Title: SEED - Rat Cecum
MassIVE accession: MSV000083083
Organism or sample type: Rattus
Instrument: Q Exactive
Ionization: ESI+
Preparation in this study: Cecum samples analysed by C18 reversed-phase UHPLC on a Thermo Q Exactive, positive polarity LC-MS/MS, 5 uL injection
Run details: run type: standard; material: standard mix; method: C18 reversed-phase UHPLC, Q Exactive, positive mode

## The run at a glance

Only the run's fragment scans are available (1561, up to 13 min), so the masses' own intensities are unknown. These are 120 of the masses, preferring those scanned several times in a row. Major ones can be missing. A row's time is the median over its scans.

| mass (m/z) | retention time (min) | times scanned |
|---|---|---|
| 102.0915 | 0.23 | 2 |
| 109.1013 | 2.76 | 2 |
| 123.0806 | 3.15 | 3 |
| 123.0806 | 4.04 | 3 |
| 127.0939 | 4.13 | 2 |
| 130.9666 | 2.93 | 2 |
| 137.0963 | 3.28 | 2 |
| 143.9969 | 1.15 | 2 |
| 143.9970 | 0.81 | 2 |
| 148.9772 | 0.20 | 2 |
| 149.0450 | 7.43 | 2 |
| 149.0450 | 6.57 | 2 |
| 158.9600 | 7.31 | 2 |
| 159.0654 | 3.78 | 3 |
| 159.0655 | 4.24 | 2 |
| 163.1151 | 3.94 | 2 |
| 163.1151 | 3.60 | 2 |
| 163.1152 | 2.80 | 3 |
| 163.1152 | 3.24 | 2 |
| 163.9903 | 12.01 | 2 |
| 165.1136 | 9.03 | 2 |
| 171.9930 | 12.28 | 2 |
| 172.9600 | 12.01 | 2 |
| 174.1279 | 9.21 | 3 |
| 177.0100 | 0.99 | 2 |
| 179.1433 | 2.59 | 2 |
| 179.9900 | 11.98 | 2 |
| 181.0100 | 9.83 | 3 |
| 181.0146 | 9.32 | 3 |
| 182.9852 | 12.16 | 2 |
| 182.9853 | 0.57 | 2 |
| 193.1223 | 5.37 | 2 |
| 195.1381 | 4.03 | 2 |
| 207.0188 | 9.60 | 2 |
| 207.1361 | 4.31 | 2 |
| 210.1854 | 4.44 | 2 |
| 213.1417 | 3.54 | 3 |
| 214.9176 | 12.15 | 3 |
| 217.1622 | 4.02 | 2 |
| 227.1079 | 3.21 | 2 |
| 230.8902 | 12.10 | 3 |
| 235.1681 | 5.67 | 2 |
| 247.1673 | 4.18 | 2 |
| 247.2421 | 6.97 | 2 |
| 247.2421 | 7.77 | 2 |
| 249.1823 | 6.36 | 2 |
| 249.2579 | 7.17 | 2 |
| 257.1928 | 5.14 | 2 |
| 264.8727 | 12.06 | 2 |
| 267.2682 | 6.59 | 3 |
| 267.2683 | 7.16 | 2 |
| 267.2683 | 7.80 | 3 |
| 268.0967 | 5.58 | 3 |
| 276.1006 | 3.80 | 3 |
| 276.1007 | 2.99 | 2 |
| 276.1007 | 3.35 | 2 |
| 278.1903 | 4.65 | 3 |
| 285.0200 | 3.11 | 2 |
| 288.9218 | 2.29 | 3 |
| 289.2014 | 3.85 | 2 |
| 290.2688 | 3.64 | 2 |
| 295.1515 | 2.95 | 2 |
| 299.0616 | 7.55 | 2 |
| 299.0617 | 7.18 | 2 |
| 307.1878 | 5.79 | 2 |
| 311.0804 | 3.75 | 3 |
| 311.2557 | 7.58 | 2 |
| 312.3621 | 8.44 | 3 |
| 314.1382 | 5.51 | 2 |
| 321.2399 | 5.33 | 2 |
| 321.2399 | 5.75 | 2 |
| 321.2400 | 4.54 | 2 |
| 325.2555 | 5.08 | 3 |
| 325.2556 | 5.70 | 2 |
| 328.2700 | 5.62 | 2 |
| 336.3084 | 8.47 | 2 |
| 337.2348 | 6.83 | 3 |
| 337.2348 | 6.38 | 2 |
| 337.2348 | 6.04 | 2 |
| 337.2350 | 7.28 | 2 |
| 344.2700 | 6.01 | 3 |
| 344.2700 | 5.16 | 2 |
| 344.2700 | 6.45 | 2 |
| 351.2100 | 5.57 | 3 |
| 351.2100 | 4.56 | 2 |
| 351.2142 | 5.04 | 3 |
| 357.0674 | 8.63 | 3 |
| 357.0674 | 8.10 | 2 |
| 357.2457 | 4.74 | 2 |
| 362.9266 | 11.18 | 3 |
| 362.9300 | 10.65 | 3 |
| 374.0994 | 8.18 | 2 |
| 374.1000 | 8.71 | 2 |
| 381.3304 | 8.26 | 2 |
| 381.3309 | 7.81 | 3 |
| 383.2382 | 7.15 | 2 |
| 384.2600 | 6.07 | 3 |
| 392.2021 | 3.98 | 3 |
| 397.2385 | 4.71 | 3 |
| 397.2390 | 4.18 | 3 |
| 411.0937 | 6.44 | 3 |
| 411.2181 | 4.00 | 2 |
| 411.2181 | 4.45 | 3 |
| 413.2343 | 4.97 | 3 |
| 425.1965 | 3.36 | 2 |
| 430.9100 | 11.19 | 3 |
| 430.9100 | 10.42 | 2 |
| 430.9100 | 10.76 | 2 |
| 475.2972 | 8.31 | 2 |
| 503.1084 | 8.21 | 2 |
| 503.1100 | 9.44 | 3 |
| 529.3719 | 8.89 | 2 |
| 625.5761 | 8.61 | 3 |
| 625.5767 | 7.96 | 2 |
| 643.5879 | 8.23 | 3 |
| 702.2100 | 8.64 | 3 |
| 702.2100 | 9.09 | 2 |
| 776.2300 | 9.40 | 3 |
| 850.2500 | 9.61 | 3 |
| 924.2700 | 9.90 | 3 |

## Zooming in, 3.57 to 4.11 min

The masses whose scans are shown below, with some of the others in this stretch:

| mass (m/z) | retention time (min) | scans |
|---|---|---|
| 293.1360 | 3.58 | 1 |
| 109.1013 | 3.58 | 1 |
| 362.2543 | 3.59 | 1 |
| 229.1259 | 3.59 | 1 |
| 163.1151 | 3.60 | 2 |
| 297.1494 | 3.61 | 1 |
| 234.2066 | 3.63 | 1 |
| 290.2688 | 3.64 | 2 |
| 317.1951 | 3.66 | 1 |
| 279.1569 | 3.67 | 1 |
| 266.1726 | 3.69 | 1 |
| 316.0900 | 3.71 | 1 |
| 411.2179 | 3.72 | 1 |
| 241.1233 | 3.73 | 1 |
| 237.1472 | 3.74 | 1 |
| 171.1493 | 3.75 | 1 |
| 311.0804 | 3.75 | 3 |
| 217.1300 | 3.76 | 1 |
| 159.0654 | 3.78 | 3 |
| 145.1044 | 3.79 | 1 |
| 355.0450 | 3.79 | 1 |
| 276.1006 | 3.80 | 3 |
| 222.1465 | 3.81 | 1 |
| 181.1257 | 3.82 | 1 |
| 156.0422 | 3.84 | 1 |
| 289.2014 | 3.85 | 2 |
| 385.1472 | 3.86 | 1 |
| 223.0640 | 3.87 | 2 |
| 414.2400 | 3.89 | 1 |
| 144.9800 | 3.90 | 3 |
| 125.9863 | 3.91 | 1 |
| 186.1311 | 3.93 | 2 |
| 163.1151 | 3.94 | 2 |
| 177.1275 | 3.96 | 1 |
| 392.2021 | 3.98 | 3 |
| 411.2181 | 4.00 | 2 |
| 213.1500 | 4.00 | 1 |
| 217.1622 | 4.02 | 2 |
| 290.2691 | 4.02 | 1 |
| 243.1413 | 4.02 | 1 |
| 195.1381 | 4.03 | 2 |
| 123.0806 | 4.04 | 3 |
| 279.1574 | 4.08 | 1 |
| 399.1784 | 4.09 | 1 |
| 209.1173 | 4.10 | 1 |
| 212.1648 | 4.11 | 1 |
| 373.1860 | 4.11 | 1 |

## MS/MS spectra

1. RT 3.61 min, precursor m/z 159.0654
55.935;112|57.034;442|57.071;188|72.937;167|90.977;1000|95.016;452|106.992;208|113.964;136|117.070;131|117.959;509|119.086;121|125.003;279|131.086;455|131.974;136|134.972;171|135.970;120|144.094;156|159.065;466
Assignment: Tentative composition C7H11O4+. A better scan would help confirm this.

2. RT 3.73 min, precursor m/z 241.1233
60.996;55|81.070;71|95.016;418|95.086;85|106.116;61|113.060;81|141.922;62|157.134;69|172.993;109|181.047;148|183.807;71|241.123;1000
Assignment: Small ions: 95.086 C7H11+, 81.070 C6H9+.

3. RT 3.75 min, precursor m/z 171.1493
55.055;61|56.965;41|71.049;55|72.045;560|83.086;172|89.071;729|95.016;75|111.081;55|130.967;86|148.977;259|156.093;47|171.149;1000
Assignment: C9H19N2O+; most likely C9H18N2O as [M+H]+. No structure assigned. (p = 0.88).
Peak formulas, by exact mass: 55.055 = C4H7+; 71.049 = C4H7O+; 72.045 = C3H6NO+ (loss of C6H13N); 83.086 = C6H11+ (loss of C3H8N2O); 89.071 = C3H9N2O+ (loss of C6H10); 111.081 = C7H11O+ (loss of C2H8N2); 171.149 = precursor
Possible structures for C9H18N2O [M+H]+ (probability): 3-Cyclohexyl-1,1-dimethylurea, CN(C)C(=O)NC1CCCCC1, p=27%; none of these, p=73%

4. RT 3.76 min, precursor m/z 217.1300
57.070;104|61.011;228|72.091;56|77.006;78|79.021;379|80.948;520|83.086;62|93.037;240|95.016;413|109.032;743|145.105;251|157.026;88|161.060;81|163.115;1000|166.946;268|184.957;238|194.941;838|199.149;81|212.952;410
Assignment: Small ions: 83.086 C6H11+, 57.070 C4H9+.

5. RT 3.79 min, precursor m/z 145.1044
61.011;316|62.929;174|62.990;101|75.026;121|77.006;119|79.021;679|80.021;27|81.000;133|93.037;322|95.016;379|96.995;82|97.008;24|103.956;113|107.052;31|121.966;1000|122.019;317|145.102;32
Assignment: Ion formula C8H17S+; adduct and structure open. This ion alone may not settle the call. Some main peaks are unassigned, so the spectrum may be mixed.

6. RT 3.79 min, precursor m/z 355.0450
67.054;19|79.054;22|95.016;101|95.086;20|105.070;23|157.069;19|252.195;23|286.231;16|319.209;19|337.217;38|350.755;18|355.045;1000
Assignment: Small ions: 105.070 C8H9+, 95.086 C7H11+, 79.054 C6H7+, 67.054 C5H7+.

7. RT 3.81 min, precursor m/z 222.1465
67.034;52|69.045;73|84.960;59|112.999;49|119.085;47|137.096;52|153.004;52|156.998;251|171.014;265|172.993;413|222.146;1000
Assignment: Unassigned.

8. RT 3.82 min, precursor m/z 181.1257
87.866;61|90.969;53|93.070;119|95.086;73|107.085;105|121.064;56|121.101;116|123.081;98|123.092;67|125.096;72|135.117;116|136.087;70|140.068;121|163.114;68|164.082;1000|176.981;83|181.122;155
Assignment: Ion formula C8H21O2S+; adduct and structure open. This ion alone may not settle the call. Some main peaks are unassigned, so the spectrum may be mixed.

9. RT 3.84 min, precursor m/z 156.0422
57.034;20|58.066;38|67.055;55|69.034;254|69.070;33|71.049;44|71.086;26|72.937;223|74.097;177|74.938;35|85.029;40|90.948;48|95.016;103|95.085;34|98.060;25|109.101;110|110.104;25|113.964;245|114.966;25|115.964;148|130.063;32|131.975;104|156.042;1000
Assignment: Precursor loses H3PO4 to 58.066. Small ions: 85.029 C4H5O2+, 58.066 C3H8N+, 57.034 C3H5O+.

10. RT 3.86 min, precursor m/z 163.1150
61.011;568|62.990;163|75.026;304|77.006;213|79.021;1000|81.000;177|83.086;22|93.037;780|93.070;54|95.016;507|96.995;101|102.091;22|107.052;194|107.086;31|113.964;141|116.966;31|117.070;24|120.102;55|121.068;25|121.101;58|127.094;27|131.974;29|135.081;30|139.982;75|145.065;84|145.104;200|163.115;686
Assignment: C8H19OS+; most likely C8H18OS as [M+H]+. No structure assigned. (p = 0.89).
Peak formulas, by exact mass: 61.011 = C2H5S+; 62.990 = CH3OS+; 75.026 = C3H7S+ (loss of C5H12O); 77.006 = C2H5OS+ (loss of C6H14); 79.021 = C2H7OS+ (loss of C6H12); 93.037 = C3H9OS+ (loss of C5H10); 107.052 = C4H11OS+ (loss of C4H8); 145.104 = C8H17S+ (loss of H2O); 163.115 = precursor

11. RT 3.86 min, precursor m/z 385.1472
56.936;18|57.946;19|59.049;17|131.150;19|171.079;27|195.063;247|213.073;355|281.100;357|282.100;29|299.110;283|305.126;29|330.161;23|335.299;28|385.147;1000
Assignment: Likely CC(O)CC(=O)OC(C)CC(=O)OC(C)CC(=O)OC(C)CC(=O)O (C16H26O9, [M+Na]+). (p = 0.78).
Peak formulas, by exact mass: 59.049 = C3H7O+; 195.063 = C8H12NaO4+; 213.073 = C8H14NaO5+; 281.100 = C12H18NaO6+; 299.110 = C12H20NaO7+ (loss of C4H6O2); 385.147 = precursor
Possible structures for C16H26O9 [M+Na]+ (probability): CC(O)CC(=O)OC(C)CC(=O)OC(C)CC(=O)OC(C)CC(=O)O, p=78%; none of these, p=22%

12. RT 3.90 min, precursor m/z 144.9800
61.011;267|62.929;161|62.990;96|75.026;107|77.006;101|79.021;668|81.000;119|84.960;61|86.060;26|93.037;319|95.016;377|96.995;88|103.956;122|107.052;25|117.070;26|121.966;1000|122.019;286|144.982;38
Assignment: Likely inorganic or metal-containing ion. A better scan would help confirm this. (p = 0.78)

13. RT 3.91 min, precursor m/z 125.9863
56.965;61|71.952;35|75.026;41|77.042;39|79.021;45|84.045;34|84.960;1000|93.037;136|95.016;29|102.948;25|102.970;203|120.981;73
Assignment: Likely calcium adduct ion: CaC3H4NO2+. (p = 0.65)

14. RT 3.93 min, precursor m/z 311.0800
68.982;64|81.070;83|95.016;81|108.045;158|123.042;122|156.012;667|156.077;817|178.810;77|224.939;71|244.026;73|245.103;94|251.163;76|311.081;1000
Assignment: Likely Sulfadimethoxine, COc1cc(NS(=O)(=O)c2ccc(N)cc2)nc(OC)n1 (C12H14N4O4S, [M+H]+). (p = 0.79). Class: Benzene and substituted derivatives.
Peak formulas, by exact mass: 81.070 = C6H9+; 95.016 = C2H7O2S+; 108.045 = C6H6NO+; 123.042 = C5H5N3O+•; 156.012 = C6H6NO2S+ from *S(=O)(=O)c1ccc(N)cc1; 156.077 = C6H10N3O2+ from *Nc1cc(OC)nc(OC)n1; 245.103 = C12H13N4O2+ (loss of H2O2S); 311.081 = precursor
Possible structures for C12H14N4O4S [M+H]+ (probability): Sulfadimethoxine, COc1cc(NS(=O)(=O)c2ccc(N)cc2)nc(OC)n1, p=79%; Sulfadoxine, COc1ncnc(NS(=O)(=O)c2ccc(N)cc2)c1OC, p=7%; sulphamoprine, COc1cc(OC)nc(NS(=O)(=O)c2ccc(N)cc2)n1, p=6%; none of these, p=8%

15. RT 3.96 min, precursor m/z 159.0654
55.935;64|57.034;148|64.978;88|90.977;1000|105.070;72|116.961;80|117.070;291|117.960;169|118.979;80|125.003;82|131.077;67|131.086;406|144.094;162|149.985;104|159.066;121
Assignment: Tentative composition C7H11O4+. A better scan would help confirm this.

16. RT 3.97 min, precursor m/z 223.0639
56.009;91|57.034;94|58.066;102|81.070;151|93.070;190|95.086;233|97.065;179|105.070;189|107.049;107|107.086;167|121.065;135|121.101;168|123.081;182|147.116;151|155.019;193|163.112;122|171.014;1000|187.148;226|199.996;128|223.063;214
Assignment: Small ions: 107.086 C8H11+, 105.070 C8H9+, 95.086 C7H11+, 93.070 C7H9+, 81.070 C6H9+, 58.066 C3H8N+, 57.034 C3H5O+.

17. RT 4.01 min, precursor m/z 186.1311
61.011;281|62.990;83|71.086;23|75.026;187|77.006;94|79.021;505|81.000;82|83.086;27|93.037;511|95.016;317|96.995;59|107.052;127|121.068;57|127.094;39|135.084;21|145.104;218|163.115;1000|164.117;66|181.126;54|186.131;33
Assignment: Tentative composition C10H20NS+. A better scan would help confirm this. Some main peaks are unassigned, so the spectrum may be mixed.

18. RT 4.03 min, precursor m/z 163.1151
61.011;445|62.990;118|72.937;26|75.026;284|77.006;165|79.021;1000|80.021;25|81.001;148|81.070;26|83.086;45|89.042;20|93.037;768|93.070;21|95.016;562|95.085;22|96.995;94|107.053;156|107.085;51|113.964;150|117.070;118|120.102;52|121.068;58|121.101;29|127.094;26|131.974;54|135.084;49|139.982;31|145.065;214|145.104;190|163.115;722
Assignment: C8H19OS+; most likely C8H18OS as [M+H]+. No structure assigned. (p = 0.89).
Peak formulas, by exact mass: 61.011 = C2H5S+; 62.990 = CH3OS+; 75.026 = C3H7S+ (loss of C5H12O); 77.006 = C2H5OS+ (loss of C6H14); 79.021 = C2H7OS+ (loss of C6H12); 83.086 = C6H11+; 93.037 = C3H9OS+ (loss of C5H10); 107.053 = C4H11OS+ (loss of C4H8); 121.068 = C5H13OS+ (loss of C3H6); 135.084 = C6H15OS+ (loss of C2H4); 145.104 = C8H17S+ (loss of H2O); 163.115 = precursor

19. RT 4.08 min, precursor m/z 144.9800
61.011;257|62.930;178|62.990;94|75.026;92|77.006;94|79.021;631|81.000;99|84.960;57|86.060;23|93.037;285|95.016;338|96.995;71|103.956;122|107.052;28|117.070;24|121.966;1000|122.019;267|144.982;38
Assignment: Likely inorganic or metal-containing ion. A better scan would help confirm this. (p = 0.78)

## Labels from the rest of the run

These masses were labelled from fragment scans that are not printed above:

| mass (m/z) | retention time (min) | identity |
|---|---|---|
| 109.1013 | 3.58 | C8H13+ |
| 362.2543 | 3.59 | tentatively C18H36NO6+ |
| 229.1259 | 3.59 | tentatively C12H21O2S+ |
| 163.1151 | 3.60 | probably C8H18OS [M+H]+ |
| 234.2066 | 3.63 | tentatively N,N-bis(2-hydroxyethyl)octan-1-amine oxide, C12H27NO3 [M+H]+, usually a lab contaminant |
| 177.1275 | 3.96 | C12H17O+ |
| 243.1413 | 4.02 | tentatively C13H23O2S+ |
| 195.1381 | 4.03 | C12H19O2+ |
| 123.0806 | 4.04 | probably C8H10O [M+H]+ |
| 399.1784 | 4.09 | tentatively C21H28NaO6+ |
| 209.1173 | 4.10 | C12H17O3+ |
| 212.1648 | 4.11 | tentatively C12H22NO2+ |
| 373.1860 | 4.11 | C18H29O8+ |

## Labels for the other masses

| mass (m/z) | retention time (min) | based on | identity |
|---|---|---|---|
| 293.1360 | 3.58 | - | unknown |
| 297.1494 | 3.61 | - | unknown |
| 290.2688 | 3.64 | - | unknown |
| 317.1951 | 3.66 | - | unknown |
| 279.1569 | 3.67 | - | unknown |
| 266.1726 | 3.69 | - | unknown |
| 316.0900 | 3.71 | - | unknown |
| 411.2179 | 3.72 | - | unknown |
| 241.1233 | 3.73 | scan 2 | unknown |
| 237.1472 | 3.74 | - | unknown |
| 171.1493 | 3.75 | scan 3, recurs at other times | probably C9H18N2O [M+H]+ (perhaps background, or a peak's tail) |
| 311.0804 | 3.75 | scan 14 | likely Sulfadimethoxine, C12H14N4O4S [M+H]+, often an added standard |
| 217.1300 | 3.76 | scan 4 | unknown |
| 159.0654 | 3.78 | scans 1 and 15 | tentatively C7H11O4+ |
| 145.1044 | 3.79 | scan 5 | probably C8H17S+ (the spectrum may be mixed) |
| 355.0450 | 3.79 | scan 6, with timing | probably [M+2Na-H]+ of the molecule that gives 311.0804 (likely Sulfadimethoxine), often an added standard |
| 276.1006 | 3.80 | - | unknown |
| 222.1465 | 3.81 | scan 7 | unknown |
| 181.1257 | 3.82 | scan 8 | probably C8H21O2S+ (the spectrum may be mixed) |
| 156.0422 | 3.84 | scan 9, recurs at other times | unknown (perhaps background, or a peak's tail) |
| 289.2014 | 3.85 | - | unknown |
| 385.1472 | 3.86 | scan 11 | likely CC(O)CC(=O)OC(C)CC(=O)OC(C)CC(=O)OC(C)CC(=O)O, C16H26O9 [M+Na]+ |
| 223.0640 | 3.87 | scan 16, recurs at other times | unknown (perhaps background, or a peak's tail) |
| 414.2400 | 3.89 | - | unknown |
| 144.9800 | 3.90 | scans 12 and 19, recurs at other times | probably an inorganic or metal-containing ion (perhaps background, or a peak's tail) |
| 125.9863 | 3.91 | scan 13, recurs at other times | probably a calcium adduct ion (perhaps background, or a peak's tail) |
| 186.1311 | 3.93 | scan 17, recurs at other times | tentatively C10H20NS+ (the spectrum may be mixed) (perhaps background, or a peak's tail) |
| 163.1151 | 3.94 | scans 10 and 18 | probably C8H18OS [M+H]+ |
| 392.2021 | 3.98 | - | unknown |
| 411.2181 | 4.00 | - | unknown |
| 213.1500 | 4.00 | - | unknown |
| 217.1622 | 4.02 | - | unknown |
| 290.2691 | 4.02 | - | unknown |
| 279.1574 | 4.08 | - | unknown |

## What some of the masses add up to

- At 3.75 min, 2 masses probably come from one molecule, likely Sulfadimethoxine (C12H14N4O4S), often an added standard: 311.0804 [M+H]+ and 355.0450 [M+2Na-H]+.